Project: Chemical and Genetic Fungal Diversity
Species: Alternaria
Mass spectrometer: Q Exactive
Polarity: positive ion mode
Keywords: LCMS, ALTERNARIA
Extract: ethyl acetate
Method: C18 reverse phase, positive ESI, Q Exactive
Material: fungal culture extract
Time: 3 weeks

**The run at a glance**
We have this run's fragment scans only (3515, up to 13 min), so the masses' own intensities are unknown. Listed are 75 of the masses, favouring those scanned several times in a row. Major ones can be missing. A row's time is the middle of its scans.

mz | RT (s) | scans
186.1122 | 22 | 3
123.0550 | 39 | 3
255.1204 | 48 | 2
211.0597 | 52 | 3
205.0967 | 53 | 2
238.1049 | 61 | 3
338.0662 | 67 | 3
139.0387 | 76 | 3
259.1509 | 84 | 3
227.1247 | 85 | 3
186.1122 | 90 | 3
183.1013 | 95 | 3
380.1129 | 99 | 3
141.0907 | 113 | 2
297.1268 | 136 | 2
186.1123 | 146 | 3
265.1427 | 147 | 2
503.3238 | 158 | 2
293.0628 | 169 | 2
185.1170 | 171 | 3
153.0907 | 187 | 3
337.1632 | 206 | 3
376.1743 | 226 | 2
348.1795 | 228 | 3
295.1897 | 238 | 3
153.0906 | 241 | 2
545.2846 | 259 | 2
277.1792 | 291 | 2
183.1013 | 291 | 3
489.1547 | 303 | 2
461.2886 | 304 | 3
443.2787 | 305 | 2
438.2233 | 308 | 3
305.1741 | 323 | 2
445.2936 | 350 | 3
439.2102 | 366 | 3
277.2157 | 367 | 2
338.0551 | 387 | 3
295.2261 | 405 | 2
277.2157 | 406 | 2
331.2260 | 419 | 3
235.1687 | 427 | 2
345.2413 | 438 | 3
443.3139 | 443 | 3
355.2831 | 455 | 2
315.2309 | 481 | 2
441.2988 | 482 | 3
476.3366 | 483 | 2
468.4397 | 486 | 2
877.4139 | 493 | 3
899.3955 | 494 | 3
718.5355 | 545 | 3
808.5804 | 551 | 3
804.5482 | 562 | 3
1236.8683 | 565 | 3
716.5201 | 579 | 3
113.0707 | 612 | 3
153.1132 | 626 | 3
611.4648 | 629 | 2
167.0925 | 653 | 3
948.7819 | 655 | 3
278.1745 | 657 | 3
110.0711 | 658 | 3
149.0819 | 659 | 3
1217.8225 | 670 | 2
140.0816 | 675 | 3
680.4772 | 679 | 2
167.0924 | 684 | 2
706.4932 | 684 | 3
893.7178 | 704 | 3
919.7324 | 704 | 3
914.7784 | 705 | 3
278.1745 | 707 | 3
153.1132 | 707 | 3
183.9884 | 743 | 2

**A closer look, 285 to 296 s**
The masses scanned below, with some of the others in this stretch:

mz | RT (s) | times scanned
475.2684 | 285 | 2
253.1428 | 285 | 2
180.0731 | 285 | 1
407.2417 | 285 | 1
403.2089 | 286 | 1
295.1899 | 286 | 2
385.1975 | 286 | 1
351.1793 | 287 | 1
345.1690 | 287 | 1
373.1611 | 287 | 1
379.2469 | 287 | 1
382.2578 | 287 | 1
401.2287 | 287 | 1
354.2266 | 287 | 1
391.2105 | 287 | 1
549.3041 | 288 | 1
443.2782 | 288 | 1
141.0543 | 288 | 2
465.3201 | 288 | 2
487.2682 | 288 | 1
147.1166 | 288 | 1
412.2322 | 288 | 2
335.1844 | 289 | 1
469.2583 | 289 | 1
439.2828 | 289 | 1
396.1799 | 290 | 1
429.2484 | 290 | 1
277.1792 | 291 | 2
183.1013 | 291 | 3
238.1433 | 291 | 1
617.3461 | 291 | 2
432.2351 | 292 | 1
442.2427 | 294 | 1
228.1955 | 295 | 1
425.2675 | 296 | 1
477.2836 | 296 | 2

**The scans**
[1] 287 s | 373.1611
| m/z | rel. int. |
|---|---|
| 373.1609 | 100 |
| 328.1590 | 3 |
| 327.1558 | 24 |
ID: Best ion formula, uncertain: C19H26NaO6+. Confidence 0.66.
Peak assignments:
  m/z 327.1558 C18H24NaO4+ loss of CH2O2
  m/z 373.1609 C19H26NaO6+ precursor

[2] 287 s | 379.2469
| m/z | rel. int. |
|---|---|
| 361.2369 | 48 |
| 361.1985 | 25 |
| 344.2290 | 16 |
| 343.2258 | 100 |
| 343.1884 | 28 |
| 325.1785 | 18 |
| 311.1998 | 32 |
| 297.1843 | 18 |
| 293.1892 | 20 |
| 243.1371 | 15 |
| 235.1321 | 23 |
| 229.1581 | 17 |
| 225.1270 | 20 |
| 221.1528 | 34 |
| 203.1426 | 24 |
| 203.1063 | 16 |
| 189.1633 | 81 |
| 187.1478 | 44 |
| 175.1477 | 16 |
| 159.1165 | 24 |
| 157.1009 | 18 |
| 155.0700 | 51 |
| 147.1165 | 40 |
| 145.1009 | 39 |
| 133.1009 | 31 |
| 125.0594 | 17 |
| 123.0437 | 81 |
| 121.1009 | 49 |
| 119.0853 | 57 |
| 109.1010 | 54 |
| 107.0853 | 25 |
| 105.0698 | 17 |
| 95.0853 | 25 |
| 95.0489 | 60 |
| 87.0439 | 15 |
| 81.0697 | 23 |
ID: Composition C22H35O5+; not identified further. Confidence 1.00. Likely class: Prenol lipids.
Peak assignments:
  m/z 81.0697 C6H9+
  m/z 87.0439 C4H7O2+
  m/z 95.0489 C6H7O+
  m/z 95.0853 C7H11+
  m/z 105.0698 C8H9+
  m/z 107.0853 C8H11+
  m/z 109.1010 C8H13+
  m/z 119.0853 C9H11+
  m/z 121.1009 C9H13+
  m/z 123.0437 C7H7O2+
  m/z 125.0594 C7H9O2+
  m/z 133.1009 C10H13+
  m/z 145.1009 C11H13+
  m/z 147.1165 C11H15+
  m/z 155.0700 C8H11O3+
  m/z 157.1009 C12H13+
  m/z 159.1165 C12H15+
  m/z 175.1477 C13H19+
  m/z 187.1478 C14H19+
  m/z 189.1633 C14H21+
  m/z 203.1063 C13H15O2+
  m/z 203.1426 C14H19O+
  m/z 221.1528 C14H21O2+
  m/z 229.1581 C16H21O+
  m/z 235.1321 C14H19O3+
  m/z 293.1892 C21H25O+
  m/z 297.1843 C20H25O2+
  m/z 311.1998 C21H27O2+
  m/z 343.2258 C22H31O3+ loss of 2 H2O
  m/z 361.2369 C22H33O4+ loss of H2O

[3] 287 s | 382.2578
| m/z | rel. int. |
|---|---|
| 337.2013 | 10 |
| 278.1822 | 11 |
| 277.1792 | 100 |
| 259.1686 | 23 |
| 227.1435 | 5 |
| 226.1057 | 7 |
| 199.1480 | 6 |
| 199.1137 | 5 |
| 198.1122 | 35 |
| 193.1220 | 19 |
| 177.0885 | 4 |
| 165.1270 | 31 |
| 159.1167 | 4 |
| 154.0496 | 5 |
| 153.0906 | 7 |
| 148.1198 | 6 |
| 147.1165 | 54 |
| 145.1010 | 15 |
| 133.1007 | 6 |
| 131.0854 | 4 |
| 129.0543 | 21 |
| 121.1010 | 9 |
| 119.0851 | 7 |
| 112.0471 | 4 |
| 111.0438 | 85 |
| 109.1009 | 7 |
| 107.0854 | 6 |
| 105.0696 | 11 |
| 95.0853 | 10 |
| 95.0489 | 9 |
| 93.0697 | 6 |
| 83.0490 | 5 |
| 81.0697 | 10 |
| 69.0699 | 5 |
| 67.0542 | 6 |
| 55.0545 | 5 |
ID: Best ion formula, uncertain: C21H36NO5+. Confidence 0.82.
Peak assignments:
  m/z 55.0545 C4H7+
  m/z 67.0542 C5H7+
  m/z 69.0699 C5H9+
  m/z 81.0697 C6H9+
  m/z 83.0490 C5H7O+
  m/z 93.0697 C7H9+
  m/z 95.0489 C6H7O+
  m/z 95.0853 C7H11+
  m/z 105.0696 C8H9+
  m/z 107.0854 C8H11+
  m/z 109.1009 C8H13+
  m/z 111.0438 C6H7O2+
  m/z 119.0851 C9H11+
  m/z 121.1010 C9H13+
  m/z 129.0543 C6H9O3+
  m/z 131.0854 C10H11+
  m/z 133.1007 C10H13+
  m/z 145.1010 C11H13+
  m/z 147.1165 C11H15+
  m/z 153.0906 C9H13O2+
  m/z 154.0496 C7H8NO3+
  m/z 159.1167 C12H15+
  m/z 165.1270 C11H17O+
  m/z 193.1220 C12H17O2+
  m/z 198.1122 C10H16NO3+
  m/z 199.1480 C15H19+
  m/z 277.1792 C17H25O3+
  m/z 337.2013 C19H29O5+ loss of C2H7N

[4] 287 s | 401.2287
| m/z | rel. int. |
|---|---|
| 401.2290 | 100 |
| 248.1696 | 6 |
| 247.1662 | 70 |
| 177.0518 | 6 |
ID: Likely formula C22H34O5 ([M+Na]+, ion C22H34NaO5+). Confidence 1.00. Likely class: Prenol lipids.
Peak assignments:
  m/z 177.0518 C8H10NaO3+
  m/z 247.1662 C14H24NaO2+
  m/z 401.2290 C22H34NaO5+ precursor
Structure candidates for C22H34O5 [M+Na]+, most likely first:
  Tricycloalternarene 7b, COC1CCC2=C(CC3C(C(C)CCC(O)C(C)(C)O)=CCC3(C)O2)C1=O (9%)
  Tricycloalternarene 7a, COC1CCC(=O)C2=C1OC1(C)CC=C(C(C)CCC(O)C(C)(C)O)C1C2 (7%)
  something else (84%)

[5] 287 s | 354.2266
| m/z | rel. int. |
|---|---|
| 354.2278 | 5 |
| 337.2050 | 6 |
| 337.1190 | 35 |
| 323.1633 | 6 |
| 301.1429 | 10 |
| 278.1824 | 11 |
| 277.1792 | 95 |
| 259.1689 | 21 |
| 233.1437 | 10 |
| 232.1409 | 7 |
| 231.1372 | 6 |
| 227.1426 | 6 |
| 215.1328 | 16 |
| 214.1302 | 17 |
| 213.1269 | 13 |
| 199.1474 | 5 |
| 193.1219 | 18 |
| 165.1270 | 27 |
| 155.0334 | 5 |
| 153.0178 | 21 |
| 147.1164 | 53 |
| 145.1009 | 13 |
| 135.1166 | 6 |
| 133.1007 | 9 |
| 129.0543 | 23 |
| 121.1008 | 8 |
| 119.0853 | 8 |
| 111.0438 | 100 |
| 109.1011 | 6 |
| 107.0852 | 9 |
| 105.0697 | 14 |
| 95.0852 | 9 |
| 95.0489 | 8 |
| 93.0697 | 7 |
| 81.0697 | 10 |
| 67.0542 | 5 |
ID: Likely formula C19H28O5 ([M+NH4]+, ion C19H32NO5+). Confidence 0.97.
Peak assignments:
  m/z 67.0542 C5H7+
  m/z 81.0697 C6H9+
  m/z 93.0697 C7H9+
  m/z 95.0489 C6H7O+
  m/z 95.0852 C7H11+
  m/z 105.0697 C8H9+
  m/z 107.0852 C8H11+
  m/z 109.1011 C8H13+
  m/z 111.0438 C6H7O2+
  m/z 119.0853 C9H11+
  m/z 121.1008 C9H13+
  m/z 129.0543 C6H9O3+
  m/z 133.1007 C10H13+
  m/z 135.1166 C10H15+
  m/z 145.1009 C11H13+
  m/z 147.1164 C11H15+
  m/z 153.0178 C7H5O4+
  m/z 155.0334 C7H7O4+
  m/z 165.1270 C11H17O+
  m/z 193.1219 C12H17O2+
  m/z 227.1426 C16H19O+
  m/z 259.1689 C17H23O2+
  m/z 277.1792 C17H25O3+ loss of C2H7NO2
  m/z 354.2278 C19H32NO5+ precursor

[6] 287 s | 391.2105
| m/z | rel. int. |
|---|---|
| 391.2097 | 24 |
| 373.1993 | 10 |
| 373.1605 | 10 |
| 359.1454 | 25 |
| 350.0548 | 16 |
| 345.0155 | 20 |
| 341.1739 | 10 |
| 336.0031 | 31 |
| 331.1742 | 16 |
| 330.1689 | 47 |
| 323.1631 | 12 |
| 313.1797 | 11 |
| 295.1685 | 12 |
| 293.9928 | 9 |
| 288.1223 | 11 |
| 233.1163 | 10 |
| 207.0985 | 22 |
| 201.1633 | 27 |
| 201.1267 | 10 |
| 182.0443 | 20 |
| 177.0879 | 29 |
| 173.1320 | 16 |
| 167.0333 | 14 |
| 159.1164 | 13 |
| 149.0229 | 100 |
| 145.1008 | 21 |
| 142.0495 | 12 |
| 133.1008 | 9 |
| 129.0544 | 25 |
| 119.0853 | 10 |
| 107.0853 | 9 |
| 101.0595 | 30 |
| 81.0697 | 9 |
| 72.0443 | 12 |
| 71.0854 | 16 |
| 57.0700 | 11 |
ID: Composition C22H31O6+; not identified further. Confidence 0.90.
Peak assignments:
  m/z 57.0700 C4H9+
  m/z 71.0854 C5H11+
  m/z 81.0697 C6H9+
  m/z 101.0595 C5H9O2+
  m/z 107.0853 C8H11+
  m/z 119.0853 C9H11+
  m/z 129.0544 C6H9O3+
  m/z 133.1008 C10H13+
  m/z 145.1008 C11H13+
  m/z 149.0229 C8H5O3+
  m/z 159.1164 C12H15+
  m/z 167.0333 C8H7O4+
  m/z 173.1320 C13H17+
  m/z 201.1267 C14H17O+
  m/z 201.1633 C15H21+
  m/z 233.1163 C14H17O3+
  m/z 295.1685 C20H23O2+
  m/z 313.1797 C20H25O3+ loss of C2H6O3
  m/z 323.1631 C21H23O3+
  m/z 341.1739 C21H25O4+
  m/z 373.1993 C22H29O5+ loss of H2O
  m/z 391.2097 C22H31O6+ precursor

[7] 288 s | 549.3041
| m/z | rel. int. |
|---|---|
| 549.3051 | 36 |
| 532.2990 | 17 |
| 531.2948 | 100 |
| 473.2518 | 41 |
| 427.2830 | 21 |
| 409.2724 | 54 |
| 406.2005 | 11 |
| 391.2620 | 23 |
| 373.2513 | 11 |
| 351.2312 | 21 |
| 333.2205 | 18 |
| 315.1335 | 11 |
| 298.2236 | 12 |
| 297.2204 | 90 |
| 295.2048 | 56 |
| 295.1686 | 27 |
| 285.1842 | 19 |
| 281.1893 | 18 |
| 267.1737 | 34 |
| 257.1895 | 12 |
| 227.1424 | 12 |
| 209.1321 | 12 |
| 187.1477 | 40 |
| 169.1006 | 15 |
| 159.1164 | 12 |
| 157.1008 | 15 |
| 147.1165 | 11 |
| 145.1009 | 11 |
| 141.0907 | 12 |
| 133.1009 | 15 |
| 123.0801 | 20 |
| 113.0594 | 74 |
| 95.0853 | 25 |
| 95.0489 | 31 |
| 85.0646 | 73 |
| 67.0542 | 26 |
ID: Composition C30H45O9+; not identified further. Confidence 0.94. Likely class: Steroids and steroid derivatives.
Peak assignments:
  m/z 67.0542 C5H7+
  m/z 85.0646 C5H9O+
  m/z 95.0489 C6H7O+
  m/z 95.0853 C7H11+
  m/z 113.0594 C6H9O2+
  m/z 123.0801 C8H11O+
  m/z 133.1009 C10H13+
  m/z 141.0907 C8H13O2+
  m/z 145.1009 C11H13+
  m/z 147.1165 C11H15+
  m/z 157.1008 C12H13+
  m/z 159.1164 C12H15+
  m/z 169.1006 C13H13+
  m/z 187.1477 C14H19+
  m/z 209.1321 C16H17+
  m/z 227.1424 C16H19O+
  m/z 257.1895 C18H25O+
  m/z 267.1737 C19H23O+
  m/z 281.1893 C20H25O+
  m/z 285.1842 C19H25O2+
  m/z 295.1686 C20H23O2+
  m/z 295.2048 C21H27O+
  m/z 297.2204 C21H29O+
  m/z 351.2312 C24H31O2+
  m/z 373.2513 C27H33O+
  m/z 391.2620 C27H35O2+
  m/z 409.2724 C27H37O3+
  m/z 427.2830 C27H39O4+
  m/z 473.2518 C27H37O7+ loss of C3H8O2
  m/z 531.2948 C30H43O8+ loss of H2O
  m/z 549.3051 C30H45O9+ precursor

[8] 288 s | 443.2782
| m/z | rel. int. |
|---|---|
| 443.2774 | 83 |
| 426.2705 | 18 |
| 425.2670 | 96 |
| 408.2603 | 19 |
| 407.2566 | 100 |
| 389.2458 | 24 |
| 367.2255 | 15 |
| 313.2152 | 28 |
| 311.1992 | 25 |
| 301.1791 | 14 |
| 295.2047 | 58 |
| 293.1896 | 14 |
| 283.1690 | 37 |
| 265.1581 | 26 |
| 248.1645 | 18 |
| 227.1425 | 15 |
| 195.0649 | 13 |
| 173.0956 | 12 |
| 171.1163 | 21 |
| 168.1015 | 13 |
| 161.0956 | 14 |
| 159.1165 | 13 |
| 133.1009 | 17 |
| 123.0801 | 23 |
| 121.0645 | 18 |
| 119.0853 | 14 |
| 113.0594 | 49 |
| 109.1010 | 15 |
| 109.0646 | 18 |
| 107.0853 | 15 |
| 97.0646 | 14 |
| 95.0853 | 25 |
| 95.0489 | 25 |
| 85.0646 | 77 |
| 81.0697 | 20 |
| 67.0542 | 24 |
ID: Composition C27H39O5+; not identified further. Confidence 1.00.
Peak assignments:
  m/z 67.0542 C5H7+
  m/z 81.0697 C6H9+
  m/z 85.0646 C5H9O+
  m/z 95.0489 C6H7O+
  m/z 95.0853 C7H11+
  m/z 97.0646 C6H9O+
  m/z 107.0853 C8H11+
  m/z 109.0646 C7H9O+
  m/z 109.1010 C8H13+
  m/z 113.0594 C6H9O2+
  m/z 119.0853 C9H11+
  m/z 121.0645 C8H9O+
  m/z 123.0801 C8H11O+
  m/z 133.1009 C10H13+
  m/z 159.1165 C12H15+
  m/z 161.0956 C11H13O+
  m/z 171.1163 C13H15+
  m/z 173.0956 C12H13O+
  m/z 195.0649 C10H11O4+
  m/z 227.1425 C16H19O+
  m/z 265.1581 C19H21O+
  m/z 283.1690 C19H23O2+
  m/z 293.1896 C21H25O+
  m/z 295.2047 C21H27O+
  m/z 301.1791 C19H25O3+
  m/z 311.1992 C21H27O2+
  m/z 313.2152 C21H29O2+
  m/z 367.2255 C24H31O3+ loss of C3H8O2
  m/z 389.2458 C27H33O2+ loss of 3 H2O
  m/z 407.2566 C27H35O3+ loss of 2 H2O
  m/z 425.2670 C27H37O4+ loss of H2O
  m/z 443.2774 C27H39O5+ precursor

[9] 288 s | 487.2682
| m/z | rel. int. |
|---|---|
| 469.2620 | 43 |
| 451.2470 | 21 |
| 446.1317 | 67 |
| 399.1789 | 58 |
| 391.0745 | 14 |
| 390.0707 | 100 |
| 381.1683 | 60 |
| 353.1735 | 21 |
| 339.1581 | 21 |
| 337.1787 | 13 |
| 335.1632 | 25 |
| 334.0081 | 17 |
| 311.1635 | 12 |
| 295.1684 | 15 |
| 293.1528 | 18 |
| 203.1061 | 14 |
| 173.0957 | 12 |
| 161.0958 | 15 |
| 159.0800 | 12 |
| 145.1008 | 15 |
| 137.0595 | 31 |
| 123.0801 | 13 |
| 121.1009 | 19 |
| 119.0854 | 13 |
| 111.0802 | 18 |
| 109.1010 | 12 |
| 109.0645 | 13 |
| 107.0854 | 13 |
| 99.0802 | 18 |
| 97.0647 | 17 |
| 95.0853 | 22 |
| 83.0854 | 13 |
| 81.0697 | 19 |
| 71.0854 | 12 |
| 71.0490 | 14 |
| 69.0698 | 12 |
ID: Best ion formula, uncertain: C28H39O7+. Confidence 0.77.
Peak assignments:
  m/z 69.0698 C5H9+
  m/z 71.0490 C4H7O+
  m/z 71.0854 C5H11+
  m/z 81.0697 C6H9+
  m/z 83.0854 C6H11+
  m/z 95.0853 C7H11+
  m/z 97.0647 C6H9O+
  m/z 99.0802 C6H11O+
  m/z 107.0854 C8H11+
  m/z 109.0645 C7H9O+
  m/z 109.1010 C8H13+
  m/z 111.0802 C7H11O+
  m/z 119.0854 C9H11+
  m/z 121.1009 C9H13+
  m/z 123.0801 C8H11O+
  m/z 137.0595 C8H9O2+
  m/z 145.1008 C11H13+
  m/z 159.0800 C11H11O+
  m/z 161.0958 C11H13O+
  m/z 173.0957 C12H13O+
  m/z 203.1061 C13H15O2+
  m/z 293.1528 C20H21O2+
  m/z 295.1684 C20H23O2+
  m/z 311.1635 C20H23O3+
  m/z 337.1787 C22H25O3+
  m/z 339.1581 C21H23O4+
  m/z 353.1735 C22H25O4+
  m/z 399.1789 C23H27O6+ loss of C5H12O
  m/z 451.2470 C28H35O5+ loss of 2 H2O

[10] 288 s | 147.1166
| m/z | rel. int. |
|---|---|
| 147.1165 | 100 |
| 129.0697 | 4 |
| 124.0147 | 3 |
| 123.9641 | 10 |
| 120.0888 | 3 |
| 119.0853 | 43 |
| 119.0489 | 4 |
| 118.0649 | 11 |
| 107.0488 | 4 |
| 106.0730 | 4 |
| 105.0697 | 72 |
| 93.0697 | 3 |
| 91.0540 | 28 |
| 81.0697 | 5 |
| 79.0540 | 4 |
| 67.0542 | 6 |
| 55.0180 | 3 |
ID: Composition C11H15+; not identified further. Confidence 1.00.
Peak assignments:
  m/z 67.0542 C5H7+ loss of C6H8
  m/z 79.0540 C6H7+ loss of C5H8
  m/z 81.0697 C6H9+ loss of C5H6
  m/z 91.0540 C7H7+ loss of C4H8
  m/z 93.0697 C7H9+ loss of C4H6
  m/z 105.0697 C8H9+ loss of C3H6
  m/z 119.0853 C9H11+ loss of C2H4
  m/z 147.1165 C11H15+ precursor

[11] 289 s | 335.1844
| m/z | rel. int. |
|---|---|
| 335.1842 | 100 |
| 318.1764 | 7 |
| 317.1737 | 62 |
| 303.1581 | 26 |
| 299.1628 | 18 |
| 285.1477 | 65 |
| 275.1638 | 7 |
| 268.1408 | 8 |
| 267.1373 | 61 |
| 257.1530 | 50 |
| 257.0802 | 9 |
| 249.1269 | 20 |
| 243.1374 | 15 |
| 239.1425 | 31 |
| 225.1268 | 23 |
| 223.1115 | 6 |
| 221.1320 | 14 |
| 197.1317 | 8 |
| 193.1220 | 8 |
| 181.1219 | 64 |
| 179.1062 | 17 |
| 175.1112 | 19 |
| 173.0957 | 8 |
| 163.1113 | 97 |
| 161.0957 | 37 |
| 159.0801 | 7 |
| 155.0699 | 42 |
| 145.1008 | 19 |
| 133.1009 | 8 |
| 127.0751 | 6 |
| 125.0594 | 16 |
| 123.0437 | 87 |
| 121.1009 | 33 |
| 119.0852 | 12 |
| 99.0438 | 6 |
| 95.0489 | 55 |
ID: Composition C19H27O5+; not identified further. Confidence 1.00.
Peak assignments:
  m/z 95.0489 C6H7O+
  m/z 99.0438 C5H7O2+
  m/z 119.0852 C9H11+
  m/z 121.1009 C9H13+
  m/z 123.0437 C7H7O2+
  m/z 125.0594 C7H9O2+
  m/z 127.0751 C7H11O2+
  m/z 133.1009 C10H13+
  m/z 145.1008 C11H13+
  m/z 155.0699 C8H11O3+
  m/z 159.0801 C11H11O+
  m/z 161.0957 C11H13O+
  m/z 163.1113 C11H15O+
  m/z 173.0957 C12H13O+
  m/z 175.1112 C12H15O+
  m/z 179.1062 C11H15O2+
  m/z 181.1219 C11H17O2+
  m/z 193.1220 C12H17O2+
  m/z 197.1317 C15H17+
  m/z 221.1320 C17H17+
  m/z 223.1115 C16H15O+
  m/z 225.1268 C16H17O+
  m/z 239.1425 C17H19O+
  m/z 243.1374 C16H19O2+ loss of C3H8O3
  m/z 249.1269 C18H17O+
  m/z 257.1530 C17H21O2+ loss of C2H6O3
  m/z 267.1373 C18H19O2+
  m/z 275.1638 C17H23O3+ loss of C2H4O2
  m/z 285.1477 C18H21O3+
  m/z 299.1628 C19H23O3+ loss of 2 H2O
  m/z 303.1581 C18H23O4+ loss of CH4O
  m/z 317.1737 C19H25O4+ loss of H2O
  m/z 335.1842 C19H27O5+ precursor

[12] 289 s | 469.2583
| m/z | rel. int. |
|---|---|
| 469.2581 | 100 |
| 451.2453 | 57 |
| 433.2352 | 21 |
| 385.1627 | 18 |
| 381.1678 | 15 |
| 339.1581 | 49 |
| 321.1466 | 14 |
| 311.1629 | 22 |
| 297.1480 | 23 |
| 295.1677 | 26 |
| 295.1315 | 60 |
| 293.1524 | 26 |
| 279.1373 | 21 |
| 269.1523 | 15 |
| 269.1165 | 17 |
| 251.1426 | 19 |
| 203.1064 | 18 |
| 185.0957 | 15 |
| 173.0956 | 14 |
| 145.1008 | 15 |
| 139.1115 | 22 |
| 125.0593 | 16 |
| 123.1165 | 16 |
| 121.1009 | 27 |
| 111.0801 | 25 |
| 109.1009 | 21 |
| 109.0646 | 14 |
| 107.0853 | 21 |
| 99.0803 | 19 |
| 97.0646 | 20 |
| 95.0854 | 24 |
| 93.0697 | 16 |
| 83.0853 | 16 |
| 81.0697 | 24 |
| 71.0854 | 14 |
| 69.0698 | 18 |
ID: Best ion formula, uncertain: C28H37O6+. This scan alone may not settle the call. Confidence 0.83.
Peak assignments:
  m/z 69.0698 C5H9+
  m/z 71.0854 C5H11+
  m/z 81.0697 C6H9+
  m/z 83.0853 C6H11+
  m/z 93.0697 C7H9+
  m/z 95.0854 C7H11+
  m/z 97.0646 C6H9O+
  m/z 99.0803 C6H11O+
  m/z 107.0853 C8H11+
  m/z 109.0646 C7H9O+
  m/z 109.1009 C8H13+
  m/z 111.0801 C7H11O+
  m/z 121.1009 C9H13+
  m/z 123.1165 C9H15+
  m/z 125.0593 C7H9O2+
  m/z 139.1115 C9H15O+
  m/z 145.1008 C11H13+
  m/z 173.0956 C12H13O+
  m/z 185.0957 C13H13O+
  m/z 203.1064 C13H15O2+
  m/z 251.1426 C18H19O+
  m/z 269.1165 C17H17O3+
  m/z 269.1523 C18H21O2+
  m/z 279.1373 C19H19O2+
  m/z 293.1524 C20H21O2+
  m/z 295.1315 C19H19O3+
  m/z 295.1677 C20H23O2+
  m/z 297.1480 C19H21O3+
  m/z 311.1629 C20H23O3+
  m/z 321.1466 C21H21O3+
  m/z 339.1581 C21H23O4+
  m/z 381.1678 C23H25O5+ loss of C5H12O
  m/z 385.1627 C22H25O6+ loss of C6H12
  m/z 433.2352 C28H33O4+ loss of 2 H2O
  m/z 451.2453 C28H35O5+ loss of H2O
  m/z 469.2581 C28H37O6+ precursor

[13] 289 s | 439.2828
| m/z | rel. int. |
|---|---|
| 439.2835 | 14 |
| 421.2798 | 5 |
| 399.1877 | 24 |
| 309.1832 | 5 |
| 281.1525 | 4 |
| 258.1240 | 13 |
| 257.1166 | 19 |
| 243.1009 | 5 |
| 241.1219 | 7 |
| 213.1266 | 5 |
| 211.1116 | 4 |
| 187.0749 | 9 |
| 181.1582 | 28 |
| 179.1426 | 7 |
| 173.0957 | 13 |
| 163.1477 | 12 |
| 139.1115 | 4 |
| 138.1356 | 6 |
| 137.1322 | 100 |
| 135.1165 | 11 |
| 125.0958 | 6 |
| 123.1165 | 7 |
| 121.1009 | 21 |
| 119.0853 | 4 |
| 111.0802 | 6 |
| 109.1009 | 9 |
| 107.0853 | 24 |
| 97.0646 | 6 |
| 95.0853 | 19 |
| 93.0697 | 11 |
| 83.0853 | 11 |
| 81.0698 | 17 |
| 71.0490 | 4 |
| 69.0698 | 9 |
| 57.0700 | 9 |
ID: Composition C28H39O4+; not identified further. Confidence 0.97.
Peak assignments:
  m/z 57.0700 C4H9+
  m/z 69.0698 C5H9+
  m/z 71.0490 C4H7O+
  m/z 81.0698 C6H9+
  m/z 83.0853 C6H11+
  m/z 93.0697 C7H9+
  m/z 95.0853 C7H11+
  m/z 97.0646 C6H9O+
  m/z 107.0853 C8H11+
  m/z 109.1009 C8H13+
  m/z 111.0802 C7H11O+
  m/z 119.0853 C9H11+
  m/z 121.1009 C9H13+
  m/z 123.1165 C9H15+
  m/z 125.0958 C8H13O+
  m/z 135.1165 C10H15+
  m/z 137.1322 C10H17+
  m/z 139.1115 C9H15O+
  m/z 163.1477 C12H19+
  m/z 173.0957 C12H13O+
  m/z 179.1426 C12H19O+
  m/z 181.1582 C12H21O+
  m/z 187.0749 C12H11O2+
  m/z 211.1116 C15H15O+
  m/z 213.1266 C15H17O+
  m/z 241.1219 C16H17O2+
  m/z 243.1009 C15H15O3+
  m/z 257.1166 C16H17O3+
  m/z 258.1240 C16H18O3+•
  m/z 281.1525 C19H21O2+
  m/z 309.1832 C21H25O2+
  m/z 439.2835 C28H39O4+ precursor

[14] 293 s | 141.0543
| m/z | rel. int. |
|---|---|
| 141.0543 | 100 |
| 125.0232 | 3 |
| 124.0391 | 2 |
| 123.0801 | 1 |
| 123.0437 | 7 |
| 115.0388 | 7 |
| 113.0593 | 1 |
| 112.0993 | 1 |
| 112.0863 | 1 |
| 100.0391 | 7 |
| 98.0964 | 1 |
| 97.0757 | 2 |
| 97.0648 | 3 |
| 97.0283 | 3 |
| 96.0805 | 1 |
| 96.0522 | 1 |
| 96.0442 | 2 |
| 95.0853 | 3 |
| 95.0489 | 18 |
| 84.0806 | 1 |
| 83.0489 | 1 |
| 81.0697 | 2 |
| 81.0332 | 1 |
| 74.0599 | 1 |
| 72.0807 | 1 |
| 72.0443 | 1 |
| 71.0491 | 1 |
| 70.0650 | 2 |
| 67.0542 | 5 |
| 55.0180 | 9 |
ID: Neutral losses: H2O to 123.0437, CO2 to 97.0648, CH2O2 to 95.0489, C2H2O3 to 67.0542. Low-mass fragments fit 125.0232 C6H5O3+, 123.0437 C7H7O2+, 115.0388 C5H7O3+, 113.0593 C6H9O2+, 100.0391 C4H6NO2+, 97.0648 C6H9O+, 97.0283 C5H5O2+, 96.0442 C5H6NO+, 95.0489 C6H7O+, 81.0697 C6H9+, 81.0332 C5H5O+, 72.0443 C3H6NO+, 67.0542 C5H7+, 55.0180 C3H3O+.

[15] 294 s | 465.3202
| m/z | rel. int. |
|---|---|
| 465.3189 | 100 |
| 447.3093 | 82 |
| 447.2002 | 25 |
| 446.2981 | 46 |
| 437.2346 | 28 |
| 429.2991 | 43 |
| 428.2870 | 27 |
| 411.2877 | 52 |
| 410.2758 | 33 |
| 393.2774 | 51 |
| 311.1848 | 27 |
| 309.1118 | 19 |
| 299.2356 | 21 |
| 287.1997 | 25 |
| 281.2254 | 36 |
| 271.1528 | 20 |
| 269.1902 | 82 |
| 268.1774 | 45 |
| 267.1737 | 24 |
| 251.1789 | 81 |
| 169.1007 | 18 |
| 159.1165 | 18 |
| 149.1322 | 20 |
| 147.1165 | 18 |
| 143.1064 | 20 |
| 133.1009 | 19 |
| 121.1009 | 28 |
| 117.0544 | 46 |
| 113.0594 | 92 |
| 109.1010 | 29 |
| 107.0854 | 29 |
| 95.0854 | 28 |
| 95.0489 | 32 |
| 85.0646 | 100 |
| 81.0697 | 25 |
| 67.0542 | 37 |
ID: Composition C27H45O6+; not identified further. Confidence 0.99.
Peak assignments:
  m/z 67.0542 C5H7+
  m/z 81.0697 C6H9+
  m/z 85.0646 C5H9O+
  m/z 95.0489 C6H7O+
  m/z 95.0854 C7H11+
  m/z 107.0854 C8H11+
  m/z 109.1010 C8H13+
  m/z 113.0594 C6H9O2+
  m/z 117.0544 C5H9O3+
  m/z 121.1009 C9H13+
  m/z 133.1009 C10H13+
  m/z 143.1064 C8H15O2+
  m/z 147.1165 C11H15+
  m/z 149.1322 C11H17+
  m/z 159.1165 C12H15+
  m/z 169.1007 C13H13+
  m/z 251.1789 C19H23+
  m/z 271.1528 C14H23O5+
  m/z 287.1997 C19H27O2+
  m/z 299.2356 C21H31O+
  m/z 311.1848 C17H27O5+
  m/z 393.2774 C27H37O2+
  m/z 411.2877 C27H39O3+ loss of 3 H2O
  m/z 429.2991 C27H41O4+ loss of 2 H2O
  m/z 447.3093 C27H43O5+ loss of H2O
  m/z 465.3189 C27H45O6+ precursor

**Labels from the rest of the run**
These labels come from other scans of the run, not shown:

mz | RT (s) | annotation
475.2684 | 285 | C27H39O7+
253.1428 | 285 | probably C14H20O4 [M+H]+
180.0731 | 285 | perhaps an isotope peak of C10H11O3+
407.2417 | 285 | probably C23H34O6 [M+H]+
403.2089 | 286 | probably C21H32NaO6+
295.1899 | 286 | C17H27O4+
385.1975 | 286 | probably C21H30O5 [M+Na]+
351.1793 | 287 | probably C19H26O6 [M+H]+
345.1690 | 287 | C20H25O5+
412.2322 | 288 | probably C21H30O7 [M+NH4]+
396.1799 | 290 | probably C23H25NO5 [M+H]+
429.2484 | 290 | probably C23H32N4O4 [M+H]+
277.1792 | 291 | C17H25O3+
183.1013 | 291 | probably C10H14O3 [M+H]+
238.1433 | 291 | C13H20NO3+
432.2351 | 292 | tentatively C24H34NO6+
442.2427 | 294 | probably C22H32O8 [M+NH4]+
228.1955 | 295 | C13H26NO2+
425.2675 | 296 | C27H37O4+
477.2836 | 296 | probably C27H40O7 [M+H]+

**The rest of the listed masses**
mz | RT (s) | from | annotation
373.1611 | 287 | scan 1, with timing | probably [M+Na]+ of the molecule that gives 351.1793 (C19H26O6)
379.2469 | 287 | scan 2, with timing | probably [M+H]+ of the molecule that gives 401.2287 (C22H34O5)
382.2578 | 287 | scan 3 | tentatively C21H36NO5+
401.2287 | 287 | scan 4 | probably C22H34O5 [M+Na]+
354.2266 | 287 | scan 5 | probably C19H28O5 [M+NH4]+
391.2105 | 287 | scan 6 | C22H31O6+
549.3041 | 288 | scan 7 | C30H45O9+
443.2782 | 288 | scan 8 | C27H39O5+
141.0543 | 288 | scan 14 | not assigned
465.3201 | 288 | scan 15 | C27H45O6+
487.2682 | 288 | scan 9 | tentatively C28H39O7+
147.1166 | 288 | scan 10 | C11H15+
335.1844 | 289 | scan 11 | C19H27O5+
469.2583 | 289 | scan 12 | tentatively C28H37O6+
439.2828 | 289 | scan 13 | C28H39O4+
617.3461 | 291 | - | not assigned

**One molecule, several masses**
- At 287 s, 2 masses probably come from one molecule, C19H26O6: 351.1793 [M+H]+ and 373.1611 [M+Na]+.
- At 287 s, 2 masses probably come from one molecule, C22H34O5: 401.2287 [M+Na]+ and 379.2469 [M+H]+.